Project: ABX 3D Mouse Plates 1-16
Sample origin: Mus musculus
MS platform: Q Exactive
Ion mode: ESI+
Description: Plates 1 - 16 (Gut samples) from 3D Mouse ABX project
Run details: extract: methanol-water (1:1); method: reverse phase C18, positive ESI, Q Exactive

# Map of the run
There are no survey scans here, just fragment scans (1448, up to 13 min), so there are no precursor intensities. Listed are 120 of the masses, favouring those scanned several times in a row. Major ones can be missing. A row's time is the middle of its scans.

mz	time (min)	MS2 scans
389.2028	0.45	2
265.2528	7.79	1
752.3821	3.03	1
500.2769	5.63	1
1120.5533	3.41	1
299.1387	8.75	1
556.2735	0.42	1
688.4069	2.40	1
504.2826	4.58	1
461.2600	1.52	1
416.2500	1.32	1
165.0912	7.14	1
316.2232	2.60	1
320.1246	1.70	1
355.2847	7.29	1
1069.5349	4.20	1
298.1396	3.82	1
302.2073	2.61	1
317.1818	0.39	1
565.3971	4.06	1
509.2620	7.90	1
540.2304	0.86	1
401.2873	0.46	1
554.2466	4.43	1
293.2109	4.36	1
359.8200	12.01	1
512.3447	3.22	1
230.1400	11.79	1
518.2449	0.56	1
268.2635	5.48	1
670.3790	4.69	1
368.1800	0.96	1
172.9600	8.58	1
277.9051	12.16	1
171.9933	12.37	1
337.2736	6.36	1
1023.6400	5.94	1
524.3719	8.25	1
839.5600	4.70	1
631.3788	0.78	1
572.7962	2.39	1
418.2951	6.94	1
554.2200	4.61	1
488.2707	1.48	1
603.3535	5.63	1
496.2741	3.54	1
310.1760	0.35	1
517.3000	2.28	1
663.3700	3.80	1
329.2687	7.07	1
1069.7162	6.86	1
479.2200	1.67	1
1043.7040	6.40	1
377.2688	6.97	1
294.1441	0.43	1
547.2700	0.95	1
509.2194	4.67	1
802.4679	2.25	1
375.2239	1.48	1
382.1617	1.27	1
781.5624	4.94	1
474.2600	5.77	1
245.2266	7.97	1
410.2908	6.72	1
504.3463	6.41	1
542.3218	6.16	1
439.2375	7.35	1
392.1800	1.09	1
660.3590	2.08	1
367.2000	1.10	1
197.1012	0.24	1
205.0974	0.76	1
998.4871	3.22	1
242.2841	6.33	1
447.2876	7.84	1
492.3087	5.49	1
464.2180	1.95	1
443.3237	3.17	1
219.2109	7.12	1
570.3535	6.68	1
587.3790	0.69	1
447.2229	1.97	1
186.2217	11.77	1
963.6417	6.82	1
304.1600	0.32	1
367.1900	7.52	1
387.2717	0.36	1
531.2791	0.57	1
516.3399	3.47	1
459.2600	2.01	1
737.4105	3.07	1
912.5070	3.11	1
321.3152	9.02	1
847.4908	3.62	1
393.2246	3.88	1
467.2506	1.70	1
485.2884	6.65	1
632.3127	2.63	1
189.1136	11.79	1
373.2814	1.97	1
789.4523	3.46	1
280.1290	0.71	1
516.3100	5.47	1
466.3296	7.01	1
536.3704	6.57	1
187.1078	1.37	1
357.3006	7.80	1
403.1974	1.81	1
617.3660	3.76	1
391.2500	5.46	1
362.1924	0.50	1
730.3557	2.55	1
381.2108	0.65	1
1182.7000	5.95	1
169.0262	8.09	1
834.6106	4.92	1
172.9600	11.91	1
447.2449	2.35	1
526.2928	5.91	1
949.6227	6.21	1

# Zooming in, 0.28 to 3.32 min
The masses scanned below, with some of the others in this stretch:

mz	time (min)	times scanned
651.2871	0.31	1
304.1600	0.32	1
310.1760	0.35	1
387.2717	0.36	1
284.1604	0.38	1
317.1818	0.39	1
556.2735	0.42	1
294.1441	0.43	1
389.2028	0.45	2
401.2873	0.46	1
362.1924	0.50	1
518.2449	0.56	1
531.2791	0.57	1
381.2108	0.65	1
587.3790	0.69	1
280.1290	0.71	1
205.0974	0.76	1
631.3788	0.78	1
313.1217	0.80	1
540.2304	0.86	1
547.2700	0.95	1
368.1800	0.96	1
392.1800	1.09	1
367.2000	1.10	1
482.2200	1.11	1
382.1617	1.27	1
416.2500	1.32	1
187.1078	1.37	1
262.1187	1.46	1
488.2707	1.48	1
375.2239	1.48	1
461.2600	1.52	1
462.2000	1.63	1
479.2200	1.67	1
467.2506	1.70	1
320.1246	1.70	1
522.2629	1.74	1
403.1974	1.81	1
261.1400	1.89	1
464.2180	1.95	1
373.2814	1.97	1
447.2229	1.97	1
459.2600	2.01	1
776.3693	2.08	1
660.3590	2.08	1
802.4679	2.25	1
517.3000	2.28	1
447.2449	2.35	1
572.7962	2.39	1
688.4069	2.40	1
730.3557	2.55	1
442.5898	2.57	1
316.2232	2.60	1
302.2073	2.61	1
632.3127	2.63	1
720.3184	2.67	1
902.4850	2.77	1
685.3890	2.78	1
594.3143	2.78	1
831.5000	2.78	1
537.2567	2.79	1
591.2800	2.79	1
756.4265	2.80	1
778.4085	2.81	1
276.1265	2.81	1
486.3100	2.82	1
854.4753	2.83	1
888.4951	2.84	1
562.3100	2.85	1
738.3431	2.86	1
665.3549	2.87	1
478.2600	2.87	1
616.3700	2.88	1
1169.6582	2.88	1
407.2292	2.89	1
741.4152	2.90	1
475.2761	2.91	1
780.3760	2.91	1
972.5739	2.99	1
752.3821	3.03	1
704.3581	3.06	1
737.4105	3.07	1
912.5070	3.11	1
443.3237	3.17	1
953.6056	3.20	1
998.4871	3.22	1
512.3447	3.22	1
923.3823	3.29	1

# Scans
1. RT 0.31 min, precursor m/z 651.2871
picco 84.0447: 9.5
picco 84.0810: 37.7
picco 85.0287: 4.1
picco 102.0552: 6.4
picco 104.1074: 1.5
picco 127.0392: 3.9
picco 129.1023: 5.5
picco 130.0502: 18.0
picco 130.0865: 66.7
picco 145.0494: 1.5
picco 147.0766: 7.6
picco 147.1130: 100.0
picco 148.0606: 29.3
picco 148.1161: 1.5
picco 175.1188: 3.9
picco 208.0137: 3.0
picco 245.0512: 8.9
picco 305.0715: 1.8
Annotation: Fragments with one fitting formula: 147.1130 C6H15N2O2+, 147.0766 C5H11N2O3+, 130.0865 C6H12NO2+, 130.0502 C5H8NO3+, 129.1023 C6H13N2O+, 102.0552 C4H8NO2+, 84.0810 C5H10N+, 84.0447 C4H6NO+. Formula candidates: C30H43N4O12+, score 0.11. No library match.

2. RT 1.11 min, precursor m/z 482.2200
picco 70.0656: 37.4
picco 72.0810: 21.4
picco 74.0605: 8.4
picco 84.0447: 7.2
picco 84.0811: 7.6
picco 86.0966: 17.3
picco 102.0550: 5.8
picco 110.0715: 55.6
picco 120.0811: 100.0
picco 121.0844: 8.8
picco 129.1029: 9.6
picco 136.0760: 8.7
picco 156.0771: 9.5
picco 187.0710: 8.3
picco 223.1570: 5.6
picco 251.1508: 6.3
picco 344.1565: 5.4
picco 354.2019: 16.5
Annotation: Ion formula probably C19H33N5NaO8+. This ion alone may not settle the call.
Fragment ions:
- 344.1565 = C13H22N5O6+
- 251.1508 = C12H19N4O2+
- 187.0710 = C7H11N2O4+
- 156.0771 = C6H10N3O2+
- 136.0760 = C8H10NO+
- 129.1029 = C6H13N2O+
- 120.0811 = C8H10N+
- 110.0715 = C5H8N3+
- 102.0550 = C4H8NO2+
- 86.0966 = C5H12N+
- 84.0811 = C5H10N+
- 84.0447 = C4H6NO+
- 74.0605 = C3H8NO+
- 72.0810 = C4H10N+
- 70.0656 = C4H8N+

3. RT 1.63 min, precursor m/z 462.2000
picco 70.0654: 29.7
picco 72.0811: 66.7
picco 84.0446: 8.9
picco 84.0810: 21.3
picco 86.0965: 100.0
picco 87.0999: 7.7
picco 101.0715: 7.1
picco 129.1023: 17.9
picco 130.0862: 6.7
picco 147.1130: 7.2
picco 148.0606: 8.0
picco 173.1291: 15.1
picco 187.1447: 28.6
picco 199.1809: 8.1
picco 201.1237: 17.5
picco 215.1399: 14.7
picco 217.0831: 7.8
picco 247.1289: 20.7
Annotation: Fragments with one fitting formula: 173.1291 C8H17N2O2+, 147.1130 C6H15N2O2+, 130.0862 C6H12NO2+, 129.1023 C6H13N2O+, 101.0715 C4H9N2O+, 86.0965 C5H12N+, 84.0810 C5H10N+, 84.0446 C4H6NO+, 72.0811 C4H10N+, 70.0654 C4H8N+. No confident formula. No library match.

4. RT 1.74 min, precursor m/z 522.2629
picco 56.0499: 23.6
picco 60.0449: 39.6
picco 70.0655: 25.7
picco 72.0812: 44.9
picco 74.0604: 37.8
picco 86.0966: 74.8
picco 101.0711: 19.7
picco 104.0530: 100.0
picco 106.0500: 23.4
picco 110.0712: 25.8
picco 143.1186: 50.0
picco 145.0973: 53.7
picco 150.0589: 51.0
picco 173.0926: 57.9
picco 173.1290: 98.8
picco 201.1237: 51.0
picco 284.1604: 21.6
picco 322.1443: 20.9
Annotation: Fragments with one fitting formula: 173.1290 C8H17N2O2+, 173.0926 C7H13N2O3+, 145.0973 C6H13N2O2+, 143.1186 C7H15N2O+, 110.0712 C5H8N3+, 106.0500 C3H8NO3+, 101.0711 C4H9N2O+, 86.0966 C5H12N+, 74.0604 C3H8NO+, 72.0812 C4H10N+, 70.0655 C4H8N+, 60.0449 C2H6NO+, 56.0499 C3H6N+. Formula candidates: C26H40N3O6S+, score 0.27. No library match.

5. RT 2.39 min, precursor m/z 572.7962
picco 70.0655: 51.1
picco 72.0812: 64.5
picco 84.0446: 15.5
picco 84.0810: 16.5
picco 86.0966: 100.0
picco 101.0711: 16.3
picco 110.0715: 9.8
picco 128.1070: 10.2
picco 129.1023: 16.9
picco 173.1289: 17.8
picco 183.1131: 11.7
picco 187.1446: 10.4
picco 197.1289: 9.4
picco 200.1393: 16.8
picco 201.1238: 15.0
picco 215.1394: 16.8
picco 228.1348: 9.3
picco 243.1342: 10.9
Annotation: Fragments with one fitting formula: 173.1289 C8H17N2O2+, 129.1023 C6H13N2O+, 128.1070 C7H14NO+, 110.0715 C5H8N3+, 101.0711 C4H9N2O+, 86.0966 C5H12N+, 84.0810 C5H10N+, 84.0446 C4H6NO+, 72.0812 C4H10N+, 70.0655 C4H8N+. No confident formula. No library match.

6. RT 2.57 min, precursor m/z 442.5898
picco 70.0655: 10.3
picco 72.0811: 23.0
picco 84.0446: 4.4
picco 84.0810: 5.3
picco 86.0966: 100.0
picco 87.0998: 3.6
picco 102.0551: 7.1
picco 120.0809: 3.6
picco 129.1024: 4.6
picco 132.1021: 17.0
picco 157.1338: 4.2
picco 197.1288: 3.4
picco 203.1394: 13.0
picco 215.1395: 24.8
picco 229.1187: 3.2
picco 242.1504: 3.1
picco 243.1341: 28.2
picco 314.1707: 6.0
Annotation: Fragments with one fitting formula: 132.1021 C6H14NO2+, 102.0551 C4H8NO2+, 86.0966 C5H12N+, 84.0810 C5H10N+, 72.0811 C4H10N+, 70.0655 C4H8N+. No confident formula. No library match.

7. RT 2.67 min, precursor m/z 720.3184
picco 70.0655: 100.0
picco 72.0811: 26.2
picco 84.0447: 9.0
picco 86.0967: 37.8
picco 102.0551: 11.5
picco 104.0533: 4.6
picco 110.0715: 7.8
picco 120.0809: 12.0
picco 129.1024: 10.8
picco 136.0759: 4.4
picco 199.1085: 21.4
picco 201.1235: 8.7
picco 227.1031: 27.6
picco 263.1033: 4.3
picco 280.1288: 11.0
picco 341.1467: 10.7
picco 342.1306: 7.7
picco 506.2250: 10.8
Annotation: Fragments with one fitting formula: 129.1024 C6H13N2O+, 120.0809 C8H10N+, 110.0715 C5H8N3+, 102.0551 C4H8NO2+, 86.0967 C5H12N+, 84.0447 C4H6NO+, 72.0811 C4H10N+, 70.0655 C4H8N+. Formula candidates: C31H50N3O16+, score 0.13. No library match.

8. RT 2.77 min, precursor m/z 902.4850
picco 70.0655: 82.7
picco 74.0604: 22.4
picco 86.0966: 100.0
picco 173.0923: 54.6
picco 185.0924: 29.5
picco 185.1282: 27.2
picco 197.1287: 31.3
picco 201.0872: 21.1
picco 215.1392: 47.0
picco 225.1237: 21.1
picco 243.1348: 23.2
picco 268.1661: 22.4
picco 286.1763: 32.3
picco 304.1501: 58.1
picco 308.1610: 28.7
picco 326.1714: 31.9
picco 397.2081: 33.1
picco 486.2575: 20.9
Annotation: Ion formula probably C39H68N9O15+.
Fragment ions:
- 326.1714 = C15H24N3O5+
- 304.1501 = C12H22N3O6+
- 286.1763 = C13H24N3O4+
- 268.1661 = C13H22N3O3+
- 225.1237 = C11H17N2O3+
- 215.1392 = C10H19N2O3+
- 201.0872 = C8H13N2O4+
- 197.1287 = C10H17N2O2+
- 185.1282 = C9H17N2O2+
- 185.0924 = C8H13N2O3+
- 173.0923 = C7H13N2O3+
- 86.0966 = C5H12N+
- 74.0604 = C3H8NO+
- 70.0655 = C4H8N+

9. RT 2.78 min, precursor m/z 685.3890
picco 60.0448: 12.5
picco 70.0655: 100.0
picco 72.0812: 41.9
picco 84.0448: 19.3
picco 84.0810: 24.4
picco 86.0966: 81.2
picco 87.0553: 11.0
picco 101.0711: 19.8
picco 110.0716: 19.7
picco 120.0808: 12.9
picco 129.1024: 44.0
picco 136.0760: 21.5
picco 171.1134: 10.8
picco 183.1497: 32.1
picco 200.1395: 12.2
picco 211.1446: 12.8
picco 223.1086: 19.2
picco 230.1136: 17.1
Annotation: Ion formula probably C30H53N8O10+.
Fragment ions:
- 230.1136 = C9H16N3O4+
- 223.1086 = C11H15N2O3+
- 211.1446 = C11H19N2O2+
- 200.1395 = C9H18N3O2+
- 183.1497 = C10H19N2O+
- 171.1134 = C8H15N2O2+
- 136.0760 = C8H10NO+
- 129.1024 = C6H13N2O+
- 120.0808 = C8H10N+
- 110.0716 = C5H8N3+
- 101.0711 = C4H9N2O+
- 87.0553 = C3H7N2O+
- 86.0966 = C5H12N+
- 84.0810 = C5H10N+
- 84.0448 = C4H6NO+
- 72.0812 = C4H10N+
- 70.0655 = C4H8N+
- 60.0448 = C2H6NO+

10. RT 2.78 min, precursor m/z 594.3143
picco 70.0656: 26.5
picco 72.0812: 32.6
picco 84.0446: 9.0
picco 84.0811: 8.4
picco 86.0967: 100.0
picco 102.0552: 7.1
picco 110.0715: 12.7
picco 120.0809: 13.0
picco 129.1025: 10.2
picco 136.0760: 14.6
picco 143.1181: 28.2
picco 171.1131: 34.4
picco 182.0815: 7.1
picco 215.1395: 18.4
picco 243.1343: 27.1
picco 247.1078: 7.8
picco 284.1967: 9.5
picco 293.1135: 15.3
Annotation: Ion formula probably C28H44N5O9+.
Fragment ions:
- 293.1135 = C14H17N2O5+
- 284.1967 = C14H26N3O3+
- 247.1078 = C13H15N2O3+
- 243.1343 = C11H19N2O4+
- 215.1395 = C10H19N2O3+
- 182.0815 = C9H12NO3+
- 171.1131 = C8H15N2O2+
- 143.1181 = C7H15N2O+
- 136.0760 = C8H10NO+
- 129.1025 = C6H13N2O+
- 120.0809 = C8H10N+
- 110.0715 = C5H8N3+
- 102.0552 = C4H8NO2+
- 86.0967 = C5H12N+
- 84.0811 = C5H10N+
- 84.0446 = C4H6NO+
- 72.0812 = C4H10N+
- 70.0656 = C4H8N+

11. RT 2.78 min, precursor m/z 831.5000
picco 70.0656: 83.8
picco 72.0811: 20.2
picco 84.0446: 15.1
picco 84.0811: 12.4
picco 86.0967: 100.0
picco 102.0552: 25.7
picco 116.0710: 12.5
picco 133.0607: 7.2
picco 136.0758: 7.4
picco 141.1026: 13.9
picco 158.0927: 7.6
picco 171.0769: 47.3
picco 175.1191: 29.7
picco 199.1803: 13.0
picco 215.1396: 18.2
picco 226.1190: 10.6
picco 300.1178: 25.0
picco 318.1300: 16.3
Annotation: Fragments with one fitting formula: 171.0769 C7H11N2O3+, 158.0927 C6H12N3O2+, 141.1026 C7H13N2O+, 136.0758 C8H10NO+, 116.0710 C5H10NO2+, 102.0552 C4H8NO2+, 86.0967 C5H12N+, 84.0811 C5H10N+, 84.0446 C4H6NO+, 72.0811 C4H10N+, 70.0656 C4H8N+. No confident formula. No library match.

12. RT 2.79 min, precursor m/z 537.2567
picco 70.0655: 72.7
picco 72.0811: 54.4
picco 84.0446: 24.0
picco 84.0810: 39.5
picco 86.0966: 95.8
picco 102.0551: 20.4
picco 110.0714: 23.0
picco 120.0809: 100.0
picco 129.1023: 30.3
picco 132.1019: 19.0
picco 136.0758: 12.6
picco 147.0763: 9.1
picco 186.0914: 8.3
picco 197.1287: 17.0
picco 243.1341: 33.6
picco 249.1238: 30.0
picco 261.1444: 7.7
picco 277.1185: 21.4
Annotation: Ion formula probably C25H37N4O9+. This spectrum alone may not be enough to confirm it.
Fragment ions:
- 277.1185 = C14H17N2O4+
- 261.1444 = C11H21N2O5+
- 249.1238 = C13H17N2O3+
- 243.1341 = C11H19N2O4+
- 197.1287 = C10H17N2O2+
- 186.0914 = C12H12NO+
- 147.0763 = C5H11N2O3+
- 136.0758 = C8H10NO+
- 132.1019 = C6H14NO2+
- 129.1023 = C6H13N2O+
- 120.0809 = C8H10N+
- 110.0714 = C5H8N3+
- 102.0551 = C4H8NO2+
- 86.0966 = C5H12N+
- 84.0810 = C5H10N+
- 84.0446 = C4H6NO+
- 72.0811 = C4H10N+
- 70.0655 = C4H8N+

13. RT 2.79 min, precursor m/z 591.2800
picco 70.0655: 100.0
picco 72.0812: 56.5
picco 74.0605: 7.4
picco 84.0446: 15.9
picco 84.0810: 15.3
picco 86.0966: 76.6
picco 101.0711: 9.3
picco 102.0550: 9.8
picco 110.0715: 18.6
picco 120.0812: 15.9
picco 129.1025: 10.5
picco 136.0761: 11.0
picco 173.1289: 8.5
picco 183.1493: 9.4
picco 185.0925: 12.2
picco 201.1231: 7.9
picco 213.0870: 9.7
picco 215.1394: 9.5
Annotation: Likely formula C27H38N6O9 ([M+H]+, ion C27H39N6O9+).
Fragment ions:
- 215.1394 = C10H19N2O3+
- 213.0870 = C9H13N2O4+
- 201.1231 = C9H17N2O3+
- 185.0925 = C8H13N2O3+
- 183.1493 = C10H19N2O+
- 173.1289 = C8H17N2O2+
- 136.0761 = C8H10NO+
- 129.1025 = C6H13N2O+
- 120.0812 = C8H10N+
- 110.0715 = C5H8N3+
- 102.0550 = C4H8NO2+
- 101.0711 = C4H9N2O+
- 86.0966 = C5H12N+
- 84.0810 = C5H10N+
- 84.0446 = C4H6NO+
- 74.0605 = C3H8NO+
- 72.0812 = C4H10N+
- 70.0655 = C4H8N+
Ranked candidates for C27H38N6O9 [M+H]+:
- CC(C)C(NC(=O)C1CCCN1C(=O)C(N)CC(=O)O)C(=O)NC(CC(N)=O)C(=O)NC(Cc1ccccc1)C(=O)O (in silico) 0.21
- none of these 0.79

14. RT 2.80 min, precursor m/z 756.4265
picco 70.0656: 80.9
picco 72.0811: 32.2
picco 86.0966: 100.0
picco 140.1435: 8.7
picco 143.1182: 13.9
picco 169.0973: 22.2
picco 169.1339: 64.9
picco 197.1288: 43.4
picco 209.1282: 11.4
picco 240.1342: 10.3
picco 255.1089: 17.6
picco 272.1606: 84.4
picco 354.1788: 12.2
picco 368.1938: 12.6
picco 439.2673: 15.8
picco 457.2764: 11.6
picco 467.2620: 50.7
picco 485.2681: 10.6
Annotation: Fragments with one fitting formula: 169.1339 C9H17N2O+, 169.0973 C8H13N2O2+, 143.1182 C7H15N2O+, 140.1435 C9H18N+, 86.0966 C5H12N+, 72.0811 C4H10N+, 70.0656 C4H8N+. No confident formula. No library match.

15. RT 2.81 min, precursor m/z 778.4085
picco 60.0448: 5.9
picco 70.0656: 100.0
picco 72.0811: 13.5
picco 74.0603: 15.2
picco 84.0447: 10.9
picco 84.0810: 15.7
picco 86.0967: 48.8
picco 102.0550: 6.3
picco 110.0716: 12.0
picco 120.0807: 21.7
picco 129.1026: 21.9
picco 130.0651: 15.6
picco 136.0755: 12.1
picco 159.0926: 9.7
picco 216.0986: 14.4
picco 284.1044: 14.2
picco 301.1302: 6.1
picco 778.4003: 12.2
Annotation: Ion formula probably C35H56N9O11+. This ion alone may not settle the call.
Fragment ions:
- 301.1302 = C15H17N4O3+
- 159.0926 = C10H11N2+
- 136.0755 = C8H10NO+
- 130.0651 = C9H8N+
- 129.1026 = C6H13N2O+
- 120.0807 = C8H10N+
- 110.0716 = C5H8N3+
- 102.0550 = C4H8NO2+
- 86.0967 = C5H12N+
- 84.0810 = C5H10N+
- 84.0447 = C4H6NO+
- 74.0603 = C3H8NO+
- 72.0811 = C4H10N+
- 70.0656 = C4H8N+
- 60.0448 = C2H6NO+

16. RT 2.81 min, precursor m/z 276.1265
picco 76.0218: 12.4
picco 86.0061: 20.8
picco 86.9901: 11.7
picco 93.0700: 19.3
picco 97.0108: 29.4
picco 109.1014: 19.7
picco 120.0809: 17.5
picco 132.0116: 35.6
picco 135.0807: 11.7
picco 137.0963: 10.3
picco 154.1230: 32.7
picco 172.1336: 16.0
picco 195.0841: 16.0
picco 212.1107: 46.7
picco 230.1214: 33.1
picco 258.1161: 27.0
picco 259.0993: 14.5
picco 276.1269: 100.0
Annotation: [M+H]+ of C12H21NO4S; best candidate, uncertain: 2-(7-carboxyheptyl)-1,3-thiazolidine-4-carboxylic acid, O=C(O)CCCCCCCC1NC(C(=O)O)CS1.
Fragment ions:
- 276.1269 = C12H22NO4S+ precursor
- 259.0993 = C12H19O4S+
- 258.1161 = C12H20NO3S+
- 230.1214 = C11H20NO2S+
- 212.1107 = C11H18NOS+
- 195.0841 = C11H15OS+
- 172.1336 = C9H18NO2+
- 154.1230 = C9H16NO+
- 137.0963 = C9H13O+
- 135.0807 = C9H11O+
- 132.0116 = C4H6NO2S+
- 120.0809 = C8H10N+
- 109.1014 = C8H13+
- 97.0108 = C5H5S+
- 93.0700 = C7H9+
- 86.9901 = C3H3OS+
- 86.0061 = C3H4NS+
- 76.0218 = C2H6NS+
Ranked candidates for C12H21NO4S [M+H]+:
- 2-(7-carboxyheptyl)-1,3-thiazolidine-4-carboxylic acid, O=C(O)CCCCCCCC1NC(C(=O)O)CS1 0.68
- none of these 0.32

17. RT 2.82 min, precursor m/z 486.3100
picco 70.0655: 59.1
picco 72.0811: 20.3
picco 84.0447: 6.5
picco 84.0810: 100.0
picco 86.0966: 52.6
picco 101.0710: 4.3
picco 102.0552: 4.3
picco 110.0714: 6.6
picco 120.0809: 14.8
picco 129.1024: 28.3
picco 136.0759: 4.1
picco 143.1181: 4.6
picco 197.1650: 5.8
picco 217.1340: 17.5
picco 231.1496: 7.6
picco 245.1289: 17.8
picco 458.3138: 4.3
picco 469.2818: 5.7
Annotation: Likely formula C26H39N5O4 ([M+H]+, ion C26H40N5O4+).
Fragment ions:
- 469.2818 = C26H37N4O4+
- 458.3138 = C25H40N5O3+
- 245.1289 = C14H17N2O2+
- 231.1496 = C14H19N2O+
- 217.1340 = C13H17N2O+
- 197.1650 = C11H21N2O+
- 143.1181 = C7H15N2O+
- 136.0759 = C8H10NO+
- 129.1024 = C6H13N2O+
- 120.0809 = C8H10N+
- 110.0714 = C5H8N3+
- 102.0552 = C4H8NO2+
- 101.0710 = C4H9N2O+
- 86.0966 = C5H12N+
- 84.0810 = C5H10N+
- 84.0447 = C4H6NO+
- 72.0811 = C4H10N+
- 70.0655 = C4H8N+
Ranked candidates for C26H39N5O4 [M+H]+:
- CC(C)CC1NC(=O)C(CCCCN)NC(=O)C(Cc2ccccc2)NC(=O)C2CCCN2C1=O (in silico) 0.08
- CCC(C)C1NC(=O)C(CCCCN)NC(=O)C(Cc2ccccc2)NC(=O)C2CCCN2C1=O (in silico) 0.06
- none of these 0.86

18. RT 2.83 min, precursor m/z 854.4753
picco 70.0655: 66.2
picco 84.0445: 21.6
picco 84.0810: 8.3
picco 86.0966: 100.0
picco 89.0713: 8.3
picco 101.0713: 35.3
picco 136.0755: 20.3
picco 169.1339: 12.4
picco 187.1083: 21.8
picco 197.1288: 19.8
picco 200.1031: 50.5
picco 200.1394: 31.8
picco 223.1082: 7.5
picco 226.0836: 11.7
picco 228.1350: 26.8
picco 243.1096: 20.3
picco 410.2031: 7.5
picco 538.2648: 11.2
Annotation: Likely formula C37H63N11O12 ([M+H]+, ion C37H64N11O12+). A better scan would help confirm this.
Fragment ions:
- 228.1350 = C10H18N3O3+
- 226.0836 = C10H8N7+
- 223.1082 = C11H15N2O3+
- 200.1394 = C9H18N3O2+
- 200.1031 = C8H14N3O3+
- 197.1288 = C10H17N2O2+
- 187.1083 = C8H15N2O3+
- 169.1339 = C9H17N2O+
- 136.0755 = C8H10NO+
- 101.0713 = C4H9N2O+
- 89.0713 = C3H9N2O+
- 86.0966 = C5H12N+
- 84.0810 = C5H10N+
- 84.0445 = C4H6NO+
- 70.0655 = C4H8N+

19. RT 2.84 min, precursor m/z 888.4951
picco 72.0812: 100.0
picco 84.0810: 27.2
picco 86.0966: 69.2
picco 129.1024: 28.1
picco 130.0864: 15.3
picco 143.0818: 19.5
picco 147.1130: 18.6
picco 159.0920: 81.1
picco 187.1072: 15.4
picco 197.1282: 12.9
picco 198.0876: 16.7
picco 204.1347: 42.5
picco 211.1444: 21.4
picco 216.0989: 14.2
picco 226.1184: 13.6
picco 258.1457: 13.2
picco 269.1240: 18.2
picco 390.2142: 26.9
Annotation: Ion formula probably C41H66N11O11+.
Fragment ions:
- 226.1184 = C10H16N3O3+
- 211.1444 = C11H19N2O2+
- 204.1347 = C8H18N3O3+
- 198.0876 = C8H12N3O3+
- 197.1282 = C10H17N2O2+
- 187.1072 = C8H15N2O3+
- 159.0920 = C10H11N2+
- 147.1130 = C6H15N2O2+
- 143.0818 = C6H11N2O2+
- 130.0864 = C6H12NO2+
- 129.1024 = C6H13N2O+
- 86.0966 = C5H12N+
- 84.0810 = C5H10N+
- 72.0812 = C4H10N+

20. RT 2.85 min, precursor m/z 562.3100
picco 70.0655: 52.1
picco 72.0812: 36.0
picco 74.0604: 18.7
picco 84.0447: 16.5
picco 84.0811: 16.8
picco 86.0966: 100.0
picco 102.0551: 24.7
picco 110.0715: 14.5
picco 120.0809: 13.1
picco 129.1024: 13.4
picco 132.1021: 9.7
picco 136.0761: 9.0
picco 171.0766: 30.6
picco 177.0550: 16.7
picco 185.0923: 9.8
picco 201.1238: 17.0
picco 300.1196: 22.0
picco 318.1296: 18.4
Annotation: Ion formula probably C24H44N5O10+.
Fragment ions:
- 318.1296 = C12H20N3O7+
- 300.1196 = C12H18N3O6+
- 201.1238 = C9H17N2O3+
- 185.0923 = C8H13N2O3+
- 177.0550 = C10H9O3+
- 171.0766 = C7H11N2O3+
- 136.0761 = C8H10NO+
- 132.1021 = C6H14NO2+
- 129.1024 = C6H13N2O+
- 120.0809 = C8H10N+
- 110.0715 = C5H8N3+
- 102.0551 = C4H8NO2+
- 86.0966 = C5H12N+
- 84.0811 = C5H10N+
- 84.0447 = C4H6NO+
- 74.0604 = C3H8NO+
- 72.0812 = C4H10N+
- 70.0655 = C4H8N+

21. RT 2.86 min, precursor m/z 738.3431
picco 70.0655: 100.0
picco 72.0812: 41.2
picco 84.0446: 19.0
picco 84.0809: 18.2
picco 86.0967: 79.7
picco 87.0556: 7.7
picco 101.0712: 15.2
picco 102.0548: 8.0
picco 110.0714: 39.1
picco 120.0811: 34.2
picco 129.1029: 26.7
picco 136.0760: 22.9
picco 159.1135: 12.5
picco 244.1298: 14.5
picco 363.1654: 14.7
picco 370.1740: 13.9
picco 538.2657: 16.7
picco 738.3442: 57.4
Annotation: Ion formula probably C34H49N7NaO10+. This ion alone may not settle the call.
Fragment ions:
- 738.3442 = C34H49N7NaO10+ precursor
- 244.1298 = C10H18N3O4+
- 159.1135 = C7H15N2O2+
- 136.0760 = C8H10NO+
- 129.1029 = C6H13N2O+
- 120.0811 = C8H10N+
- 110.0714 = C5H8N3+
- 102.0548 = C4H8NO2+
- 101.0712 = C4H9N2O+
- 87.0556 = C3H7N2O+
- 86.0967 = C5H12N+
- 84.0809 = C5H10N+
- 84.0446 = C4H6NO+
- 72.0812 = C4H10N+
- 70.0655 = C4H8N+

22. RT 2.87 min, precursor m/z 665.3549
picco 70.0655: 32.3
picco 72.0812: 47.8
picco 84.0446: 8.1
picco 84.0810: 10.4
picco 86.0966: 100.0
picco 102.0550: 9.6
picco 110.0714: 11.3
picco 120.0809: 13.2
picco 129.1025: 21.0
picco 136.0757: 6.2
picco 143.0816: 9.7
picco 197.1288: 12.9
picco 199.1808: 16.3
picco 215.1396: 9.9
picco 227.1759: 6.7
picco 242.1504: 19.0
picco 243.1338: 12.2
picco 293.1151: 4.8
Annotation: Ion formula probably C31H49N6O10+.
Fragment ions:
- 293.1151 = C15H13N6O+
- 243.1338 = C11H19N2O4+
- 242.1504 = C11H20N3O3+
- 227.1759 = C12H23N2O2+
- 215.1396 = C10H19N2O3+
- 199.1808 = C11H23N2O+
- 197.1288 = C10H17N2O2+
- 143.0816 = C6H11N2O2+
- 136.0757 = C8H10NO+
- 129.1025 = C6H13N2O+
- 120.0809 = C8H10N+
- 110.0714 = C5H8N3+
- 102.0550 = C4H8NO2+
- 86.0966 = C5H12N+
- 84.0810 = C5H10N+
- 84.0446 = C4H6NO+
- 72.0812 = C4H10N+
- 70.0655 = C4H8N+

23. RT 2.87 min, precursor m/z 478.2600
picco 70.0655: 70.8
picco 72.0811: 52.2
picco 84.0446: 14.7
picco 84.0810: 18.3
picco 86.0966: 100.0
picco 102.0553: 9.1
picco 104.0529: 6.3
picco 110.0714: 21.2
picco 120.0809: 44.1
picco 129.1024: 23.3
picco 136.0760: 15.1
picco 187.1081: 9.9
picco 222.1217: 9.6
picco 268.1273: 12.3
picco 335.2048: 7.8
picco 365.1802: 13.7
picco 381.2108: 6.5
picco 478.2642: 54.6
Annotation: Fragments with one fitting formula: 136.0760 C8H10NO+, 129.1024 C6H13N2O+, 120.0809 C8H10N+, 110.0714 C5H8N3+, 102.0553 C4H8NO2+, 86.0966 C5H12N+, 84.0810 C5H10N+, 84.0446 C4H6NO+, 72.0811 C4H10N+, 70.0655 C4H8N+. No confident formula. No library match.

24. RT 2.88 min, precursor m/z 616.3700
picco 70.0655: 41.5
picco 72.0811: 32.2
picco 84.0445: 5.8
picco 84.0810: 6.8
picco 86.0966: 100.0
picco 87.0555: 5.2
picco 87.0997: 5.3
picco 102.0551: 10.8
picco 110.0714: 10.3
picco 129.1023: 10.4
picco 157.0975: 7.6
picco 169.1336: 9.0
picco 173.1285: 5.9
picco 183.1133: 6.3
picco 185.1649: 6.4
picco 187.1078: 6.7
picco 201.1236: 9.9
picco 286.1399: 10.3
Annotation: Fragments with one fitting formula: 169.1336 C9H17N2O+, 157.0975 C7H13N2O2+, 129.1023 C6H13N2O+, 110.0714 C5H8N3+, 102.0551 C4H8NO2+, 87.0555 C3H7N2O+, 86.0966 C5H12N+, 84.0810 C5H10N+, 84.0445 C4H6NO+, 72.0811 C4H10N+, 70.0655 C4H8N+. No confident formula. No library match.

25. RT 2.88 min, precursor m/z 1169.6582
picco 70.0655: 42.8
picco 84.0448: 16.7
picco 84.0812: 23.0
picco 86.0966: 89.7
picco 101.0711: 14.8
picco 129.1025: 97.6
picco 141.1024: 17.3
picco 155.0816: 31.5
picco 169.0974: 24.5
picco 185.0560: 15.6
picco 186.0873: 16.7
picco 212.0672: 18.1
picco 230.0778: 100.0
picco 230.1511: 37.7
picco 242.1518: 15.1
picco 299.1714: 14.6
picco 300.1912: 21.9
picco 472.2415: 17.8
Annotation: Fragments with one fitting formula: 169.0974 C8H13N2O2+, 155.0816 C7H11N2O2+, 141.1024 C7H13N2O+, 129.1025 C6H13N2O+, 101.0711 C4H9N2O+, 86.0966 C5H12N+, 84.0812 C5H10N+, 84.0448 C4H6NO+, 70.0655 C4H8N+. No confident formula. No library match.

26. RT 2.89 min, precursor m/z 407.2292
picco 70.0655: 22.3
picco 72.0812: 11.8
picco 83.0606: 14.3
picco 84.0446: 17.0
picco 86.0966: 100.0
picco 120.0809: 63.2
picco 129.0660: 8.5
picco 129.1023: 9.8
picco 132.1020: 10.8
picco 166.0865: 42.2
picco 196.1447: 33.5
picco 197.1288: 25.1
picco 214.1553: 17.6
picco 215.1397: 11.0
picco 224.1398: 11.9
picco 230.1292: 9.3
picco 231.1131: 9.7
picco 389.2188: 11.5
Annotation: Tentatively Gln-Leu-Phe, CC(C)CC(NC(=O)C(N)CCC(N)=O)C(=O)NC(Cc1ccccc1)C(=O)O or a related isomer (C20H30N4O5, [M+H]+).
Fragment ions:
- 389.2188 = C20H29N4O4+
- 231.1131 = C13H15N2O2+
- 230.1292 = C13H16N3O+
- 224.1398 = C11H18N3O2+
- 215.1397 = C10H19N2O3+
- 214.1553 = C10H20N3O2+
- 197.1288 = C10H17N2O2+
- 196.1447 = C10H18N3O+
- 166.0865 = C9H12NO2+
- 132.1020 = C6H14NO2+
- 129.1023 = C6H13N2O+
- 129.0660 = C5H9N2O2+
- 120.0809 = C8H10N+
- 86.0966 = C5H12N+
- 84.0446 = C4H6NO+
- 83.0606 = C4H7N2+
- 72.0812 = C4H10N+
- 70.0655 = C4H8N+
Ranked candidates for C20H30N4O5 [M+H]+:
- Gln-Leu-Phe, CC(C)CC(NC(=O)C(N)CCC(N)=O)C(=O)NC(Cc1ccccc1)C(=O)O 0.22
- Gln-Ile-Phe, CCC(C)C(NC(=O)C(N)CCC(N)=O)C(=O)NC(Cc1ccccc1)C(=O)O 0.07
- none of these 0.71

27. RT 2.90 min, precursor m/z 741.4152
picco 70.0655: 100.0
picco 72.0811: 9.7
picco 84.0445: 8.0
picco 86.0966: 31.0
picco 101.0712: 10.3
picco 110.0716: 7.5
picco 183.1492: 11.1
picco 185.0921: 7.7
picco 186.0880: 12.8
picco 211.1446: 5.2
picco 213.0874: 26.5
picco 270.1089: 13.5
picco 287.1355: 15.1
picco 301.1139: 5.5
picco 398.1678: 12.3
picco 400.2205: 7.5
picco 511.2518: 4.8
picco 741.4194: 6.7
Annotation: Ion formula probably C33H57N8O11+. A better scan would help confirm this.
Fragment ions:
- 741.4194 = C33H57N8O11+ precursor
- 511.2518 = C22H35N6O8+
- 400.2205 = C17H30N5O6+
- 287.1355 = C11H19N4O5+
- 270.1089 = C11H16N3O5+
- 213.0874 = C9H13N2O4+
- 211.1446 = C11H19N2O2+
- 186.0880 = C7H12N3O3+
- 185.0921 = C8H13N2O3+
- 183.1492 = C10H19N2O+
- 110.0716 = C5H8N3+
- 101.0712 = C4H9N2O+
- 86.0966 = C5H12N+
- 84.0445 = C4H6NO+
- 72.0811 = C4H10N+
- 70.0655 = C4H8N+

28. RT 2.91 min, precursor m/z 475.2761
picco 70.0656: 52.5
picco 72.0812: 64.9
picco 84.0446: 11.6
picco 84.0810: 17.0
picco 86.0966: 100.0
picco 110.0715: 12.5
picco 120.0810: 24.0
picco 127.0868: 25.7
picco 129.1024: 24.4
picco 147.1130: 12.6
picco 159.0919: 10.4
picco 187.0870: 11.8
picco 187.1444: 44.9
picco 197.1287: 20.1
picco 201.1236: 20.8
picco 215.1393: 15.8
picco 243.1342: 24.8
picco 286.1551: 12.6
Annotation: Likely formula C21H38N4O8 ([M+H]+, ion C21H39N4O8+).
Fragment ions:
- 243.1342 = C11H19N2O4+
- 215.1393 = C10H19N2O3+
- 201.1236 = C9H17N2O3+
- 197.1287 = C10H17N2O2+
- 187.1444 = C9H19N2O2+
- 187.0870 = C11H11N2O+
- 159.0919 = C10H11N2+
- 147.1130 = C6H15N2O2+
- 129.1024 = C6H13N2O+
- 127.0868 = C6H11N2O+
- 120.0810 = C8H10N+
- 110.0715 = C5H8N3+
- 86.0966 = C5H12N+
- 84.0810 = C5H10N+
- 84.0446 = C4H6NO+
- 72.0812 = C4H10N+
- 70.0656 = C4H8N+

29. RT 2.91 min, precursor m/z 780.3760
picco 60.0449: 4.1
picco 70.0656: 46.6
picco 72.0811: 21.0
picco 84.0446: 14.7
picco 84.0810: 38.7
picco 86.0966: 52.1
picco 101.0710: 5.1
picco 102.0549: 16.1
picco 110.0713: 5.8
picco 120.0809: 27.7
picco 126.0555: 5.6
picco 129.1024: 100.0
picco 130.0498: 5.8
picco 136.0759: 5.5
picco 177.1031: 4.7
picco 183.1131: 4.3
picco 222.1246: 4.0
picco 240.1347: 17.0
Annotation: Fragments with one fitting formula: 136.0759 C8H10NO+, 130.0498 C5H8NO3+, 129.1024 C6H13N2O+, 126.0555 C6H8NO2+, 120.0809 C8H10N+, 110.0713 C5H8N3+, 102.0549 C4H8NO2+, 101.0710 C4H9N2O+, 86.0966 C5H12N+, 84.0810 C5H10N+, 84.0446 C4H6NO+, 72.0811 C4H10N+, 70.0656 C4H8N+. No confident formula. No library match.

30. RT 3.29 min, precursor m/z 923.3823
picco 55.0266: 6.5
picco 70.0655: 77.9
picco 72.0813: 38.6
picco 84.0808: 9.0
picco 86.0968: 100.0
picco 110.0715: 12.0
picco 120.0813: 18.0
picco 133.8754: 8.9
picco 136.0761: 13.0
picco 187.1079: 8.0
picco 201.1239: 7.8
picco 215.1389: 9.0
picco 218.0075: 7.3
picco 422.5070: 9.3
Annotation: Fragments with one fitting formula: 136.0761 C8H10NO+, 120.0813 C8H10N+, 110.0715 C5H8N3+, 86.0968 C5H12N+, 84.0808 C5H10N+, 72.0813 C4H10N+, 70.0655 C4H8N+. No confident formula. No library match.

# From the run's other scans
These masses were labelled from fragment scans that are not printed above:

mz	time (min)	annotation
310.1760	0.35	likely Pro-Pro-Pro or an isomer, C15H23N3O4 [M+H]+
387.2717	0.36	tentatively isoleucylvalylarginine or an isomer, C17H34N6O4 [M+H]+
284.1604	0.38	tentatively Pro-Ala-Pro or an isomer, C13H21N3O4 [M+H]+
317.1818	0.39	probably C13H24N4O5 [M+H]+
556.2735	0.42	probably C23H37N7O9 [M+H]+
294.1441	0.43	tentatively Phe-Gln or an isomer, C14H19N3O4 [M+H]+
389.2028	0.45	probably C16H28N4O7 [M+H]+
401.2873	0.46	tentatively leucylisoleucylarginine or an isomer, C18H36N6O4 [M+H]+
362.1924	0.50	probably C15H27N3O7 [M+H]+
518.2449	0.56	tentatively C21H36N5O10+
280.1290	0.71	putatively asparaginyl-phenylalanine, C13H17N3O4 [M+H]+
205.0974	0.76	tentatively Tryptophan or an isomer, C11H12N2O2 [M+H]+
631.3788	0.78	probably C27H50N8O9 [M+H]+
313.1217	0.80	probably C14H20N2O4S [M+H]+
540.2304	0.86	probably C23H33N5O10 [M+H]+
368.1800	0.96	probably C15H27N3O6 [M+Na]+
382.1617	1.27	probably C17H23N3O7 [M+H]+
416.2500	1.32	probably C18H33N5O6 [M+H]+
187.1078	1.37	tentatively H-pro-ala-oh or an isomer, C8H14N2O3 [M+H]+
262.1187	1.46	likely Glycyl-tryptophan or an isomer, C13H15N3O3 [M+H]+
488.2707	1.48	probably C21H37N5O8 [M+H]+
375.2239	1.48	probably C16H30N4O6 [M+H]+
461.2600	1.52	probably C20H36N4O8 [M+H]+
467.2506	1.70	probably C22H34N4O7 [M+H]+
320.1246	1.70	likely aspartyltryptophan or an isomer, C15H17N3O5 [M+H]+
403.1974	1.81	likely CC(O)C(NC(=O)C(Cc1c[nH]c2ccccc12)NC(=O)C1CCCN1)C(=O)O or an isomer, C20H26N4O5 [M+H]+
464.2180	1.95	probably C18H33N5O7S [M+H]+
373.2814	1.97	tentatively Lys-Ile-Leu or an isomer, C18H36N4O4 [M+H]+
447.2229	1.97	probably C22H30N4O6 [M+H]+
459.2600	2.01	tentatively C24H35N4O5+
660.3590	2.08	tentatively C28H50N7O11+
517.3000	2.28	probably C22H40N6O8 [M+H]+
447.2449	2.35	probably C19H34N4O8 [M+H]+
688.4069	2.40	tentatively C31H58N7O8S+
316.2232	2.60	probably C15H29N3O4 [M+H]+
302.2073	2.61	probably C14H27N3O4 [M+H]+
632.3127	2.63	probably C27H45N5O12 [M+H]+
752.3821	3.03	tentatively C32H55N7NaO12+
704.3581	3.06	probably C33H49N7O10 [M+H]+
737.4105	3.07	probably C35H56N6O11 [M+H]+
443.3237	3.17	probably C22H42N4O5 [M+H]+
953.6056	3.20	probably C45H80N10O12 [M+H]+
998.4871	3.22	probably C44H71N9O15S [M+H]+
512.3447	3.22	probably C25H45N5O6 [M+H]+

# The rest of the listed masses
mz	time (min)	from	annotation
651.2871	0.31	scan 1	unknown
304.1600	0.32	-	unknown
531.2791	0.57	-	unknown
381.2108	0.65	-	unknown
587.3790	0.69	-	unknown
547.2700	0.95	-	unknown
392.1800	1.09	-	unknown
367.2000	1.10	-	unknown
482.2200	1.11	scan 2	tentatively C19H33N5NaO8+
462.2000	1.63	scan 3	unknown
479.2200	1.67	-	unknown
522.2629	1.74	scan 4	unknown
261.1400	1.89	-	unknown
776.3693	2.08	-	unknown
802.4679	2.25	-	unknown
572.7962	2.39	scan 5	unknown
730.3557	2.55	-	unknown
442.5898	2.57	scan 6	unknown
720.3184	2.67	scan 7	unknown
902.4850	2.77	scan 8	tentatively C39H68N9O15+
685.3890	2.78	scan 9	tentatively C30H53N8O10+
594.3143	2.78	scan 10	tentatively C28H44N5O9+
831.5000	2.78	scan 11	unknown
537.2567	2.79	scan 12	tentatively C25H37N4O9+
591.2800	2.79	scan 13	probably C27H38N6O9 [M+H]+
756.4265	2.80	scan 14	unknown
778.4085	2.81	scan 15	tentatively C35H56N9O11+
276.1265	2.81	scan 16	tentatively 2-(7-carboxyheptyl)-1,3-thiazolidine-4-carboxylic acid, C12H21NO4S [M+H]+
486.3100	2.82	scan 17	probably C26H39N5O4 [M+H]+
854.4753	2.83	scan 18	probably C37H63N11O12 [M+H]+
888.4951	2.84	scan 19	tentatively C41H66N11O11+
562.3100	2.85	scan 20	tentatively C24H44N5O10+
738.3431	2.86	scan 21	tentatively C34H49N7NaO10+
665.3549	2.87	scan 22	tentatively C31H49N6O10+
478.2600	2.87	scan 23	unknown
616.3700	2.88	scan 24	unknown
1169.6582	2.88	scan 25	unknown
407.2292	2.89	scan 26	tentatively Gln-Leu-Phe or an isomer, C20H30N4O5 [M+H]+
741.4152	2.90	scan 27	tentatively C33H57N8O11+
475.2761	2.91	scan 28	probably C21H38N4O8 [M+H]+
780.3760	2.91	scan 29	unknown
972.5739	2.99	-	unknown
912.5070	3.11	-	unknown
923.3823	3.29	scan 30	unknown